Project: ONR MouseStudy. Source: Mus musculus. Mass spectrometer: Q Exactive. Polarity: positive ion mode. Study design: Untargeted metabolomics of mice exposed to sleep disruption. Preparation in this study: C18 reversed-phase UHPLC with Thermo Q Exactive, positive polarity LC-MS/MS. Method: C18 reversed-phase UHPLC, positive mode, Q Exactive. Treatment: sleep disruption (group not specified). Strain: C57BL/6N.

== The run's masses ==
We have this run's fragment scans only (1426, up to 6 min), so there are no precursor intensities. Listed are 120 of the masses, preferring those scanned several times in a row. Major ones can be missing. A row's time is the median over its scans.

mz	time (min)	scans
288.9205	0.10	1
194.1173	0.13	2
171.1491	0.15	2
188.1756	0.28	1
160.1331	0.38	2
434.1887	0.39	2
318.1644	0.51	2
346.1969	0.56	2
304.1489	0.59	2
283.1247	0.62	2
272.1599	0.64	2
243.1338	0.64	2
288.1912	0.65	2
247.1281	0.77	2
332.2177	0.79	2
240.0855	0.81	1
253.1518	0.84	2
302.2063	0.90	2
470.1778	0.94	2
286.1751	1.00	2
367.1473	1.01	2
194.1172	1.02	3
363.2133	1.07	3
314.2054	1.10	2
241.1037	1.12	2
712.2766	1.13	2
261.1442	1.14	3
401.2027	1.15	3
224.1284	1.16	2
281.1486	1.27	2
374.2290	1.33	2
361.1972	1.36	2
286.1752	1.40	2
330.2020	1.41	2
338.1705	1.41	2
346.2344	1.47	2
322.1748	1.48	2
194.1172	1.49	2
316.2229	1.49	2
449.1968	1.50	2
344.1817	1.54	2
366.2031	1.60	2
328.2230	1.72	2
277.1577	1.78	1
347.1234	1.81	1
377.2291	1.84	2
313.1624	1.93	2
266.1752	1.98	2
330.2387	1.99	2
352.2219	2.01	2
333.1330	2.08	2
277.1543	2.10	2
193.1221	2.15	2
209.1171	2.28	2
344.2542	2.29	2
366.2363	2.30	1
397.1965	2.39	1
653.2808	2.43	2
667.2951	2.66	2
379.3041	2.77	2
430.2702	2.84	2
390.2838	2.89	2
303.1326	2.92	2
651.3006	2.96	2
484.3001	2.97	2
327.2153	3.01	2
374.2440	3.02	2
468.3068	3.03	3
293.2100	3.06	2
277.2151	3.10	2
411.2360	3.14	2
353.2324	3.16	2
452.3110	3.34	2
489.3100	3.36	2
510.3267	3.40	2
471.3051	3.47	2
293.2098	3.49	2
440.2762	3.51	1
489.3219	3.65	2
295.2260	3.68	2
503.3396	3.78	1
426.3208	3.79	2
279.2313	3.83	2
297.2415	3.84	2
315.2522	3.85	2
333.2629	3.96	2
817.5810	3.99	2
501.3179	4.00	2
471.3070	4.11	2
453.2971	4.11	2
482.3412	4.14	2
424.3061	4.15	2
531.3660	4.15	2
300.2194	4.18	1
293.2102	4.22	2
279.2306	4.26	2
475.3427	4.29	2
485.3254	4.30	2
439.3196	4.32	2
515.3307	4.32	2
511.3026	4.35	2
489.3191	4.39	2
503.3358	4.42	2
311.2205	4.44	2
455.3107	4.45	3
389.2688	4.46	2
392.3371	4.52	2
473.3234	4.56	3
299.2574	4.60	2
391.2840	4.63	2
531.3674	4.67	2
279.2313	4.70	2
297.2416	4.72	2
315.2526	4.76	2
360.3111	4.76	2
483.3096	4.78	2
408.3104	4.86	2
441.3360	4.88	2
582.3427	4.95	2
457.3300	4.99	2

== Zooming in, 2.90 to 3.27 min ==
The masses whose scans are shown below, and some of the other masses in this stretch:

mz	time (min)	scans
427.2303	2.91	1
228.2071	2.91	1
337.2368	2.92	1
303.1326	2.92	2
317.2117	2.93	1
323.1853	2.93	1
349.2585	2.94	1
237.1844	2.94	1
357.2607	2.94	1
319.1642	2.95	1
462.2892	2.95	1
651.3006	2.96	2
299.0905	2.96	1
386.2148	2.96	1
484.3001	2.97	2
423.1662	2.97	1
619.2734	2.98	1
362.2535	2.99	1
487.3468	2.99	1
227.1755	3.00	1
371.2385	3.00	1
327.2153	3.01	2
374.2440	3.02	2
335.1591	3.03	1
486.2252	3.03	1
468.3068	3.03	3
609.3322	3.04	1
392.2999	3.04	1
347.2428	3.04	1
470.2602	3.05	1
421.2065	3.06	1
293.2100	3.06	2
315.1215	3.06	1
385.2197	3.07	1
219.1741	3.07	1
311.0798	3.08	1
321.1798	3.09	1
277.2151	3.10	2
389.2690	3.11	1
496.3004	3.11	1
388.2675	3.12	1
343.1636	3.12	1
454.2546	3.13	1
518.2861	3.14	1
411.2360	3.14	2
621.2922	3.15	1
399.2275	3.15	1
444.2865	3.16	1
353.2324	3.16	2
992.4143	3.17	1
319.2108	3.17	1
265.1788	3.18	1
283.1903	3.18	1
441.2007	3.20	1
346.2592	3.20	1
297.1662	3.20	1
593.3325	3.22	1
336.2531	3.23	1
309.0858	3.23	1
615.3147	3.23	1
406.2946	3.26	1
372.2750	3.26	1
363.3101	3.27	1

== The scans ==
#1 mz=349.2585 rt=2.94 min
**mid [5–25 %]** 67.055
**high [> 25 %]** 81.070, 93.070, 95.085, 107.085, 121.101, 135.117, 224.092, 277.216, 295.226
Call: Likely formula C18H36O6 ([M+H]+, ion C18H37O6+). Class: Fatty Acyls.
Peak assignments:
  67.055: C5H7+
  81.070: C6H9+
  93.070: C7H9+
  95.085: C7H11+
  107.085: C8H11+
  135.117: C10H15+
  277.216: C18H29O2+
  295.226: C18H31O3+ (3 H2O lost)
Structure candidates for C18H36O6 [M+H]+, most likely first:
  9,10,12,13-Tetrahydroxyoctadecanoic acid, CCCCCC(O)C(O)CC(O)C(O)CCCCCCCC(=O)O: 0.19
  O=C(O)CCCCCCCC(O)CCC(O)C(O)CCCCCO (in silico): 0.05
  other: 0.76

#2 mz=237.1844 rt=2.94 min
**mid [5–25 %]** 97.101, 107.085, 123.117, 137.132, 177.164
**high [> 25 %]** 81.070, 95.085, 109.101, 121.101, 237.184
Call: Likely formula C15H24O2 ([M+H]+, ion C15H25O2+).
Peak assignments:
  81.070: C6H9+
  95.085: C7H11+
  97.101: C7H13+
  107.085: C8H11+
  109.101: C8H13+
  123.117: C9H15+
  137.132: C10H17+
  177.164: C13H21+ (C2H4O2 lost)
  237.184: C15H25O2+ (precursor)

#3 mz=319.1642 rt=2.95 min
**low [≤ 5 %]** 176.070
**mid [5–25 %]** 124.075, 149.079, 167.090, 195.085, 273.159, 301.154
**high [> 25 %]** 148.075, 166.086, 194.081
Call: Composition C17H23N2O4+; not identified further.
Peak assignments:
  124.075: C7H10NO+
  148.075: C9H10NO+
  166.086: C9H12NO2+
  176.070: C10H10NO2+
  194.081: C10H12NO3+
  273.159: C16H21N2O2+ (CH2O2 lost)
  301.154: C17H21N2O3+ (H2O lost)

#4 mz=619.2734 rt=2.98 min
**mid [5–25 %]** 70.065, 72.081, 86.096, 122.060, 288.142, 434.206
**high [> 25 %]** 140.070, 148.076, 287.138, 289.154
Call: Likely formula C33H38N4O8 ([M+H]+, ion C33H39N4O8+). Class: Tetrapyrroles and derivatives.
Peak assignments:
  70.065: C4H8N+
  72.081: C4H10N+
  86.096: C5H12N+
  122.060: C7H8NO+
  140.070: C7H10NO2+
  148.076: C9H10NO+
  287.138: C16H19N2O3+
  289.154: C16H21N2O3+
  434.206: C25H28N3O4+
Structure candidates for C33H38N4O8 [M+H]+, most likely first:
  C=CC1=C(C)C(Cc2[nH]c(C3c4[nH]c(CC5NC(=O)C(C)=C5CCO)c(C)c4C(=O)C3C(=O)O)c(CCC(=O)O)c2C)NC1=O (in silico): 0.19
  other: 0.81

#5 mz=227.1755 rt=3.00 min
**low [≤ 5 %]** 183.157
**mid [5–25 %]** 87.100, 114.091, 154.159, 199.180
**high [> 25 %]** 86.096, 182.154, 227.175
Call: Composition C12H23N2O2+; not identified further. Class: Carboxylic acids and derivatives.
Peak assignments:
  86.096: C5H12N+
  114.091: C6H12NO+
  154.159: C10H20N+ (C2H3NO2 lost)
  182.154: C11H20NO+ (CH3NO lost)
  199.180: C11H23N2O+ (CO lost)
  227.175: C12H23N2O2+ (precursor)

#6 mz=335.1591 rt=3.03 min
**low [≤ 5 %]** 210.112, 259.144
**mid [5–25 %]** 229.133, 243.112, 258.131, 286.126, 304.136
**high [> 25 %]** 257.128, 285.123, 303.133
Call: Likely formula C17H22N2O5 ([M+H]+, ion C17H23N2O5+).
Peak assignments:
  210.112: C11H16NO3+
  229.133: C14H17N2O+
  243.112: C14H15N2O2+ (C3H8O3 lost)
  257.128: C15H17N2O2+ (C2H6O3 lost)
  259.144: C15H19N2O2+ (C2H4O3 lost)
  285.123: C16H17N2O3+
  303.133: C16H19N2O4+ (CH4O lost)

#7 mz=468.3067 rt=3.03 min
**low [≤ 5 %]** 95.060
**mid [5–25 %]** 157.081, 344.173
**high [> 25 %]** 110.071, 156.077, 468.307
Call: Likely formula C24H41N3O6 ([M+H]+, ion C24H42N3O6+). Class: Carboxylic acids and derivatives.
Peak assignments:
  95.060: C5H7N2+
  110.071: C5H8N3+
  156.077: C6H10N3O2+
  468.307: C24H42N3O6+ (precursor)

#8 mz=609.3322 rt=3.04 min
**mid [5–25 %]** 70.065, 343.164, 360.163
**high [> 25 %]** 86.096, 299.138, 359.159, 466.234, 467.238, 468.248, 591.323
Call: Likely formula C33H44N4O7 ([M+H]+, ion C33H45N4O7+). Class: Tetrapyrroles and derivatives.
Peak assignments:
  70.065: C4H8N+
  86.096: C5H12N+
  299.138: C17H19N2O3+
  343.164: C19H23N2O4+
  359.159: C19H23N2O5+
  466.234: C26H32N3O5+
  467.238: C26H33N3O5+•
  468.248: C26H34N3O5+

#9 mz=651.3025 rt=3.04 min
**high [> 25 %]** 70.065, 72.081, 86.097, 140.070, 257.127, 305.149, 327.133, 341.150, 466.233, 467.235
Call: Likely formula C34H42N4O9 ([M+H]+, ion C34H43N4O9+). This scan alone may not settle the call.
Peak assignments:
  70.065: C4H8N+
  72.081: C4H10N+
  86.097: C5H12N+
  140.070: C7H10NO2+
  257.127: C15H17N2O2+
  305.149: C16H21N2O4+
  327.133: C18H19N2O4+
  341.150: C19H21N2O4+
  466.233: C26H32N3O5+
Structure candidates for C34H42N4O9 [M+H]+, most likely first:
  COC(=O)C1C(=O)c2c([nH]c(CC3NC(=O)C(C)=C3CCO)c2C)C1c1[nH]c(CC2NC(=O)C(CCO)=C2C)c(C)c1CCC(=O)O (in silico): 0.14
  other: 0.86

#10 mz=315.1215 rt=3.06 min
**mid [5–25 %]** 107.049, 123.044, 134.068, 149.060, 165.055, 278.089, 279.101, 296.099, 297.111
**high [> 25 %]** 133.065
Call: Composition C18H19O5+; not identified further. Class: Furanoid lignans.
Peak assignments:
  107.049: C7H7O+
  123.044: C7H7O2+
  133.065: C9H9O+
  149.060: C9H9O2+
  165.055: C9H9O3+
  279.101: C18H15O3+ (2 H2O lost)
  297.111: C18H17O4+ (H2O lost)

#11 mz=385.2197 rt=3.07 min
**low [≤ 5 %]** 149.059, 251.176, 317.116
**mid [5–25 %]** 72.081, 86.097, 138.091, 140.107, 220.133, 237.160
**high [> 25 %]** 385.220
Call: Small ions: 86.097 C5H12N+, 72.081 C4H10N+. Often a marker: 86.097 (leucine or isoleucine immonium); isomers are possible.

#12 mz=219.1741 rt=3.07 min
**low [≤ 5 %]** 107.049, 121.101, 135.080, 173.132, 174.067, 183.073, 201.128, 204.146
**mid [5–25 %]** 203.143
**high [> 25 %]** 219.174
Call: Tentative composition C15H23O+.
Peak assignments:
  107.049: C7H7O+
  135.080: C9H11O+ (C6H12 lost)
  173.132: C13H17+ (C2H6O lost)
  203.143: C14H19O+ (CH4 lost)
  219.174: C15H23O+ (precursor)
Structure candidates for C15H22O [M+H]+, most likely first:
  3,5-Di-tert-butylbenzaldehyde, CC(C)(C)c1cc(C=O)cc(C(C)(C)C)c1: 0.38
  other: 0.62

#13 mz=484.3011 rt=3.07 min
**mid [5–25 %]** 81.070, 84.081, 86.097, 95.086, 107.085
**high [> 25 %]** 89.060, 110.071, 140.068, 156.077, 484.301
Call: Likely formula C24H41N3O7 ([M+H]+, ion C24H42N3O7+). Class: Carboxylic acids and derivatives. This scan alone may not settle the call.
Peak assignments:
  81.070: C6H9+
  84.081: C5H10N+
  86.097: C5H12N+
  95.086: C7H11+
  107.085: C8H11+
  110.071: C5H8N3+
  156.077: C6H10N3O2+
  484.301: C24H42N3O7+ (precursor)

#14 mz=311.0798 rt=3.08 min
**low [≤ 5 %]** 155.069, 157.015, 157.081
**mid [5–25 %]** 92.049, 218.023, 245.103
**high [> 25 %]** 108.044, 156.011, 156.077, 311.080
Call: Level 2: Sulfadimethoxine | C12H14N4O4S | [M+H]+ | c1(OC)nc(NS(=O)(=O)c2ccc(N)cc2)cc(OC)n1 The spectrum does not separate it from Sulfadoxine (COc1ncnc(NS(=O)(=O)c2ccc(N)cc2)c1OC). Compound class: Benzenoids / Benzene and substituted derivatives.
Peak assignments:
  92.049: C6H6N+
  108.044: C6H6NO+
  156.011: C6H6NO2S+
  156.077: C6H10N3O2+
  218.023: C6H8N3O4S+ (C6H7N lost)
  245.103: C12H13N4O2+ (H2O2S lost)
  311.080: C12H15N4O4S+ (precursor)

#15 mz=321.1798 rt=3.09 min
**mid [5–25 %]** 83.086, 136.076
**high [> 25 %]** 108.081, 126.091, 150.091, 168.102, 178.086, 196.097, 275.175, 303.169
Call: Likely formula C17H24N2O4 ([M+H]+, ion C17H25N2O4+).
Peak assignments:
  83.086: C6H11+
  108.081: C7H10N+
  126.091: C7H12NO+
  136.076: C8H10NO+
  150.091: C9H12NO+
  168.102: C9H14NO2+
  178.086: C10H12NO2+
  196.097: C10H14NO3+
  275.175: C16H23N2O2+ (CH2O2 lost)
  303.169: C17H23N2O3+ (H2O lost)

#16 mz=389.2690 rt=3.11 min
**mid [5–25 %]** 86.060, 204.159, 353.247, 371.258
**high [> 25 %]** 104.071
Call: Tentative composition C24H37O4+. This scan alone may not settle the call. Much of the strong signal is not assigned to this ion.

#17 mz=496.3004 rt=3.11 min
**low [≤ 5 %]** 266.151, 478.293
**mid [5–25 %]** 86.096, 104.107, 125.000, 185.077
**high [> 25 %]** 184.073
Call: Lipid PC 15:0 (C23H46NO8P, [M+H]+); chains and positions are not fixed.
Peak assignments:
  86.096: C5H12N+
  104.107: C5H14NO+
  125.000: C2H6O4P+
  184.073: C5H15NO4P+
  266.151: C11H25NO4P+
  478.293: C23H45NO7P+ (H2O lost)

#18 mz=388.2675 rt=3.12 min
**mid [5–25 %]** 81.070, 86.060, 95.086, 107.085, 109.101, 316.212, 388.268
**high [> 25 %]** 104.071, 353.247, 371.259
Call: Tentative composition C20H38NO6+. Another ion of the same compound would help confirm this.
Peak assignments:
  81.070: C6H9+
  86.060: C4H8NO+
  95.086: C7H11+
  104.071: C4H10NO2+
  107.085: C8H11+
  109.101: C8H13+
  316.212: C16H30NO5+ (C4H8O lost)
  388.268: C20H38NO6+ (precursor)

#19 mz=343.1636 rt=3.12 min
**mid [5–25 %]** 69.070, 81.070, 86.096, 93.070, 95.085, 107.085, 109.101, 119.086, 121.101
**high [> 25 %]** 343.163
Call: Comes out with scan 15, and together they fit one molecule, C17H24N2O4, as [M+H]+ there and [M+Na]+ here. From this scan alone: Tentative composition C19H23N2O4+. Another ion of the same compound would help confirm this.
Peak assignments:
  69.070: C5H9+
  81.070: C6H9+
  86.096: C5H12N+
  93.070: C7H9+
  95.085: C7H11+
  107.085: C8H11+
  109.101: C8H13+
  119.086: C9H11+
  343.163: C19H23N2O4+ (precursor)

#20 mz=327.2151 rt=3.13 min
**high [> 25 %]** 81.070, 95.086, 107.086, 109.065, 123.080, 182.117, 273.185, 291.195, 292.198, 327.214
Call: Composition C18H31O5+; not identified further.
Peak assignments:
  81.070: C6H9+
  95.086: C7H11+
  107.086: C8H11+
  109.065: C7H9O+
  123.080: C8H11O+
  273.185: C18H25O2+ (3 H2O lost)
  291.195: C18H27O3+ (2 H2O lost)
  327.214: C18H31O5+ (precursor)

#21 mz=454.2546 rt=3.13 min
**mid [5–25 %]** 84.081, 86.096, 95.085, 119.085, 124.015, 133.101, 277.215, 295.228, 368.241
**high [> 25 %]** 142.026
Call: Small ions: 119.085 C9H11+, 95.085 C7H11+, 86.096 C5H12N+, 84.081 C5H10N+. Formula candidates: C20H41NO8P+, score 0.16; C22H36N3O7+, score 0.12.

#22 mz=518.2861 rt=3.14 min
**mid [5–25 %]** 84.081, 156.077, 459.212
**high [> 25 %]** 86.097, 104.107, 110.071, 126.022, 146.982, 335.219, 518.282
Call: Comes out with scan 17, and together they fit one molecule, C23H46NO8P, as [M+H]+ there and [M+Na]+ here. Without that clue: Mass differences fit C3H9N to 459.212. Small ions: 104.107 C5H14NO+, 86.097 C5H12N+, 84.081 C5H10N+. Often a marker: 104.107 (choline), 86.097 (leucine or isoleucine immonium), 84.081 (lysine or pipecolate immonium); isomers are possible.

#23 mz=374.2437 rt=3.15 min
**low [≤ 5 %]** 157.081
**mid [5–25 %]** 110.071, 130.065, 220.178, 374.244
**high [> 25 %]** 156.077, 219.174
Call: Likely formula C21H31N3O3 ([M+H]+, ion C21H32N3O3+). Class: Carboxylic acids and derivatives.
Peak assignments:
  110.071: C5H8N3+
  130.065: C9H8N+
  156.077: C6H10N3O2+
  219.174: C15H23O+
  374.244: C21H32N3O3+ (precursor)
Structure candidates for C21H31N3O3 [M+H]+, most likely first:
  CC(C)(C)c1cc(CNC(Cc2cnc[nH]2)C(=O)O)cc(C(C)(C)C)c1O (in silico): 0.20
  other: 0.80

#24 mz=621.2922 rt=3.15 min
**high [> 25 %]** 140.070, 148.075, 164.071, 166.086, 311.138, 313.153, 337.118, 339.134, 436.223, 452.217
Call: Likely formula C33H40N4O8 ([M+H]+, ion C33H41N4O8+). Class: Tetrapyrroles and derivatives.
Peak assignments:
  140.070: C7H10NO2+
  148.075: C9H10NO+
  164.071: C9H10NO2+
  166.086: C9H12NO2+
  311.138: C18H19N2O3+
  313.153: C18H21N2O3+
  337.118: C19H17N2O4+
  339.134: C19H19N2O4+
  436.223: C25H30N3O4+
  452.217: C25H30N3O5+

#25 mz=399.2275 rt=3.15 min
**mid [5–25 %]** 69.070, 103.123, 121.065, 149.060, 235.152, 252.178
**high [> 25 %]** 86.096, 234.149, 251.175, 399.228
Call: Likely formula C23H30N2O4 ([M+H]+, ion C23H31N2O4+). Class: Phenols.
Peak assignments:
  69.070: C5H9+
  86.096: C5H12N+
  103.123: C5H15N2+
  121.065: C8H9O+
  149.060: C9H9O2+
  234.149: C14H20NO2+
  251.175: C14H23N2O2+
  399.228: C23H31N2O4+ (precursor)

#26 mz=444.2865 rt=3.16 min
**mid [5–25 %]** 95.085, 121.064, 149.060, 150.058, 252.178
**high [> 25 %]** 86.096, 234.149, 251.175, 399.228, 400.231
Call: Mass differences fit C2H7N to 399.228. Small ions: 95.085 C7H11+, 86.096 C5H12N+. Often a marker: 86.096 (leucine or isoleucine immonium); isomers are possible.

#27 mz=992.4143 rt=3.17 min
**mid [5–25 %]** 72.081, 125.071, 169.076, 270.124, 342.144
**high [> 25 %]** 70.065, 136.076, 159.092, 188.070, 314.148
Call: [M+H]+ of C50H57N9O13: Legumenin, CC(C)C1NC(=O)C2NC(=O)C(Cc3ccc(O)cc3)NC(=O)C3CCCN3C(=O)C3CC(Oc4ccc(cc4)CC(NC1=O)C(=O)NC(C(C)O)C(=O)NC(C(=O)O)Cc1cn2c2ccccc12)C(=O)N3, or an isomer much like it.
Peak assignments:
  70.065: C4H8N+
  72.081: C4H10N+
  125.071: C6H9N2O+
  136.076: C8H10NO+
  159.092: C10H11N2+
  169.076: C11H9N2+
  188.070: C11H10NO2+
  270.124: C15H16N3O2+
Structure candidates for C50H57N9O13 [M+H]+, most likely first:
  Legumenin, CC(C)C1NC(=O)C2NC(=O)C(Cc3ccc(O)cc3)NC(=O)C3CCCN3C(=O)C3CC(Oc4ccc(cc4)CC(NC1=O)C(=O)NC(C(C)O)C(=O)NC(C(=O)O)Cc1cn2c2ccccc12)C(=O)N3: 0.40
  other: 0.60

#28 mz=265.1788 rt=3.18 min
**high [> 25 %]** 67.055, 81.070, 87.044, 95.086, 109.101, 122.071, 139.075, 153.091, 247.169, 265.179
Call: Mass differences fit H2O to 247.169. Small ions: 109.101 C8H13+, 95.086 C7H11+, 87.044 C4H7O2+, 81.070 C6H9+, 67.055 C5H7+.

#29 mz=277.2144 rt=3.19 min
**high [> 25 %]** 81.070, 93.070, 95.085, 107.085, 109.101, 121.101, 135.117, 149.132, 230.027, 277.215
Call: Small ions: 149.132 C11H17+, 135.117 C10H15+, 109.101 C8H13+, 107.085 C8H11+, 95.085 C7H11+, 93.070 C7H9+, 81.070 C6H9+.

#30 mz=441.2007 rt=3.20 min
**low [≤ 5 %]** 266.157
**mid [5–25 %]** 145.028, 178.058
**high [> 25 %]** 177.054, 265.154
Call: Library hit: Diferuloyl putrescine; C24H28N2O6; [M+H]+; c1cc(O)c(OC)cc1C=CC(=O)NCCCCNC(=O)C=Cc1ccc(O)c(OC)c1. Regioisomers cannot be ruled out by MS2. (Phenols).
Peak assignments:
  145.028: C9H5O2+
  177.054: C10H9O3+ feruloyl acylium
  265.154: C14H21N2O3+

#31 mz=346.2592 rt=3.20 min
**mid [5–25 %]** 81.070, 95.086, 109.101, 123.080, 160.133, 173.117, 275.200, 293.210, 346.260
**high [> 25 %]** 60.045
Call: Tentative composition C18H36NO5+. This scan alone may not settle the call.
Peak assignments:
  60.045: C2H6NO+
  81.070: C6H9+
  95.086: C7H11+
  109.101: C8H13+
  123.080: C8H11O+
  160.133: C8H18NO2+
  173.117: C9H17O3+
  275.200: C18H27O2+
  293.210: C18H29O3+ (2 H2O + NH3 lost)
  346.260: C18H36NO5+ (precursor)

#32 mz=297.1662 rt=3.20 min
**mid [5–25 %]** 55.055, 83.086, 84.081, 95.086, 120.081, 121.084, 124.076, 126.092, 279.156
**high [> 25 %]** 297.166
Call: Mass differences fit H2O to 279.156. Small ions: 95.086 C7H11+, 84.081 C5H10N+, 83.086 C6H11+, 55.055 C4H7+. Often a marker: 84.081 (lysine or pipecolate immonium); isomers are possible.

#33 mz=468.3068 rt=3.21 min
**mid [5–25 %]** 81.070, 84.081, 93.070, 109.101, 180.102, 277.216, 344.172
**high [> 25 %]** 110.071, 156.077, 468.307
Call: Likely formula C24H41N3O6 ([M+H]+, ion C24H42N3O6+). This scan alone may not settle the call.
Peak assignments:
  81.070: C6H9+
  84.081: C5H10N+
  93.070: C7H9+
  109.101: C8H13+
  110.071: C5H8N3+
  156.077: C6H10N3O2+
  180.102: C10H14NO2+
  277.216: C18H29O2+
  468.307: C24H42N3O6+ (precursor)
Structure candidates for C24H41N3O6 [M+H]+, most likely first:
  CCCCCCCCC1OOC(CCCCCCCC(=O)NC(Cc2cnc[nH]2)C(=O)O)O1 (in silico): 0.10
  other: 0.90

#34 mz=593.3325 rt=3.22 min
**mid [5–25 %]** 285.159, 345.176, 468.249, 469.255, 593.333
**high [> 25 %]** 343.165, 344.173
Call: Likely formula C33H44N4O6 ([M+H]+, ion C33H45N4O6+). Class: Tetrapyrroles and derivatives.
Peak assignments:
  285.159: C17H21N2O2+
  343.165: C19H23N2O4+
  344.173: C19H24N2O4+•
  468.249: C26H34N3O5+
  593.333: C33H45N4O6+ (precursor)
Structure candidates for C33H44N4O6 [M+H]+, most likely first:
  CCC1=C(C)C(Cc2[nH]c(C=C3N=C(CC4NC(=O)C(C)C4CC)C(C)=C3CCC(=O)O)c(CCC(=O)O)c2C)NC1=O (in silico): 0.16
  other: 0.84

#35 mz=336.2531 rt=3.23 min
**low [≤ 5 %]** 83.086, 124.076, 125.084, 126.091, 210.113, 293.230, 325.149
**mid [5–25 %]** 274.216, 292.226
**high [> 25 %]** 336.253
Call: Likely formula C20H33NO3 ([M+H]+, ion C20H34NO3+).
Peak assignments:
  83.086: C6H11+
  124.076: C7H10NO+
  126.091: C7H12NO+
  210.113: C11H16NO3+
  274.216: C18H28NO+ (C2H6O2 lost)
  292.226: C18H30NO2+ (C2H4O lost)
  336.253: C20H34NO3+ (precursor)

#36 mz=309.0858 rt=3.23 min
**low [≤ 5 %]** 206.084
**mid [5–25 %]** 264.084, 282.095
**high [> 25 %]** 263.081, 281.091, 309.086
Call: Likely Flazin, O=C(O)c1cc2c([nH]c3ccccc32)c(-c2ccc(CO)o2)n1 (C17H12N2O4, [M+H]+).
Peak assignments:
  263.081: C16H11N2O2+ (CH2O2 lost)
  281.091: C16H13N2O3+ (CO lost)
  309.086: C17H13N2O4+ (precursor)
Structure candidates for C17H12N2O4 [M+H]+, most likely first:
  Flazin, O=C(O)c1cc2c([nH]c3ccccc32)c(-c2ccc(CO)o2)n1: 0.75
  other: 0.25

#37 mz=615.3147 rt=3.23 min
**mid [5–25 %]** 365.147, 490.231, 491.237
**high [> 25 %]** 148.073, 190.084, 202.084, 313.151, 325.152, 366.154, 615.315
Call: Appears at about the same time as scan 34, and together they fit one molecule, C33H44N4O6, as [M+H]+ there and [M+Na]+ here. Tentatively Urobilinogen, CCC1=C(C)C(Cc2[nH]c(Cc3[nH]c(CC4NC(=O)C(C)=C4CC)c(C)c3CCC(=O)O)c(CCC(=O)O)c2C)NC1=O (C33H44N4O6, [M+Na]+). Class: Tetrapyrroles and derivatives.
Peak assignments:
  148.073: C7H11NNaO+
  190.084: C9H13NNaO2+
  202.084: C10H13NNaO2+
  491.237: C28H36NaO6+
  615.315: C33H44N4NaO6+ (precursor)
Structure candidates for C33H44N4O6 [M+Na]+, most likely first:
  Urobilinogen, CCC1=C(C)C(Cc2[nH]c(Cc3[nH]c(CC4NC(=O)C(C)=C4CC)c(C)c3CCC(=O)O)c(CCC(=O)O)c2C)NC1=O: 0.64
  CCC1=C(C)C(Cc2[nH]c(Cc3[nH]c(CC4NC(=O)C(CC)=C4C)c(C)c3CCC(=O)O)c(CCC(=O)O)c2C)NC1=O: 0.04
  other: 0.32

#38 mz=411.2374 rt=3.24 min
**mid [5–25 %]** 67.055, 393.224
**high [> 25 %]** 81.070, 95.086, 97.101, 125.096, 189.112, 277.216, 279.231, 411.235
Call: Small ions: 97.101 C7H13+, 95.086 C7H11+, 81.070 C6H9+, 67.055 C5H7+.

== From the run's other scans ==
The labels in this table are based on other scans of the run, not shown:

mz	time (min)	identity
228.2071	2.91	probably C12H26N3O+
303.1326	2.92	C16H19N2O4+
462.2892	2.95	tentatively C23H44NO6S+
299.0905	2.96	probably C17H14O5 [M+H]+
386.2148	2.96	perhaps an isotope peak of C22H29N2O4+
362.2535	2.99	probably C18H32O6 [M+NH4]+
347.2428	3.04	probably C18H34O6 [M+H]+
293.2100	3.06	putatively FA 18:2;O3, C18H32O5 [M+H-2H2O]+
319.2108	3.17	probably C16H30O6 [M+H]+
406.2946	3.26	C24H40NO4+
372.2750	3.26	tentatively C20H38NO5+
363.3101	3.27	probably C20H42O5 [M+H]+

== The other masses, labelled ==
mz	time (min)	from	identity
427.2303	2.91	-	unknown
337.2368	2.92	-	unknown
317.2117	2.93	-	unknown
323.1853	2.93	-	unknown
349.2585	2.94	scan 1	probably C18H36O6 [M+H]+
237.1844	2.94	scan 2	probably C15H24O2 [M+H]+
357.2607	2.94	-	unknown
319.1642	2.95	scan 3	C17H23N2O4+
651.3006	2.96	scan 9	probably C34H42N4O9 [M+H]+
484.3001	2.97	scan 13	probably C24H41N3O7 [M+H]+
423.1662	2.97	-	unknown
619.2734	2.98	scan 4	probably C33H38N4O8 [M+H]+
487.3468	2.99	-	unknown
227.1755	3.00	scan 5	C12H23N2O2+
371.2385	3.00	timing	probably [M+Na]+ of the molecule that gives 349.2585 (C18H36O6)
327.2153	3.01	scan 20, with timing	probably [M+H-H2O]+ of the molecule that gives 362.2535 (C18H32O6)
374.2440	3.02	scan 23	probably C21H31N3O3 [M+H]+
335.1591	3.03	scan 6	probably C17H22N2O5 [M+H]+
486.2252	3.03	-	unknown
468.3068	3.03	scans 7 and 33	probably C24H41N3O6 [M+H]+
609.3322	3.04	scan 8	probably C33H44N4O7 [M+H]+
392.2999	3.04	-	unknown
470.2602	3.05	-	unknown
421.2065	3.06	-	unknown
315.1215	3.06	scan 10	C18H19O5+
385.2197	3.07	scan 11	unknown
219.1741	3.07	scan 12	tentatively C15H23O+
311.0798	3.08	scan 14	putatively Sulfadimethoxine or an isomer, C12H14N4O4S [M+H]+, often an added standard
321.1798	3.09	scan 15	probably C17H24N2O4 [M+H]+
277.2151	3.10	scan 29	unknown
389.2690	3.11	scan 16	tentatively C24H37O4+ (the spectrum may be mixed)
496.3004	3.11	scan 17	PC 15:0, C23H46NO8P [M+H]+
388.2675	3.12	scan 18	tentatively C20H38NO6+
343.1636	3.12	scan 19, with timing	tentatively C19H23N2O4+, though it may just be [M+Na]+ of the molecule that gives 321.1798 (C17H24N2O4)
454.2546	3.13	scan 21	unknown
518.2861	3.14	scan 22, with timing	probably [M+Na]+ of the molecule that gives 496.3004 (PC 15:0)
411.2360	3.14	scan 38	unknown
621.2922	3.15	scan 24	probably C33H40N4O8 [M+H]+
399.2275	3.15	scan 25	probably C23H30N2O4 [M+H]+
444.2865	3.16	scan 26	unknown
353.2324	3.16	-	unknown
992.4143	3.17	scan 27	Legumenin or an isomer, C50H57N9O13 [M+H]+
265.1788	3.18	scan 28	unknown
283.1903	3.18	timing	probably [M+H-2H2O]+ of the molecule that gives 319.2108 (C16H30O6)
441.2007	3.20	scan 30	putatively Diferuloyl putrescine, C24H28N2O6 [M+H]+
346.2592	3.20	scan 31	tentatively C18H36NO5+
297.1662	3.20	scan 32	unknown
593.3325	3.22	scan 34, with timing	probably [M+H]+ of the molecule that gives 615.3147 (tentatively Urobilinogen)
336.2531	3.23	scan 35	probably C20H33NO3 [M+H]+
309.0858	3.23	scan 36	likely Flazin, C17H12N2O4 [M+H]+
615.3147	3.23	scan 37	tentatively Urobilinogen, C33H44N4O6 [M+Na]+

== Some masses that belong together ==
- At 2.94 min, 2 masses probably come from one molecule, C18H36O6: 349.2585 [M+H]+ and 371.2385 [M+Na]+.
- At 2.99 min, 2 masses probably come from one molecule, C18H32O6: 362.2535 [M+NH4]+ and 327.2153 [M+H-H2O]+.
- At 3.11 min, 2 masses probably come from one molecule, PC 15:0 (C23H46NO8P): 496.3004 [M+H]+ and 518.2861 [M+Na]+.
- At 3.17 min, 2 masses probably come from one molecule, C16H30O6: 319.2108 [M+H]+ and 283.1903 [M+H-2H2O]+.
- At 3.23 min, 2 masses probably come from one molecule, tentatively Urobilinogen (C33H44N4O6): 615.3147 [M+Na]+ and 593.3325 [M+H]+.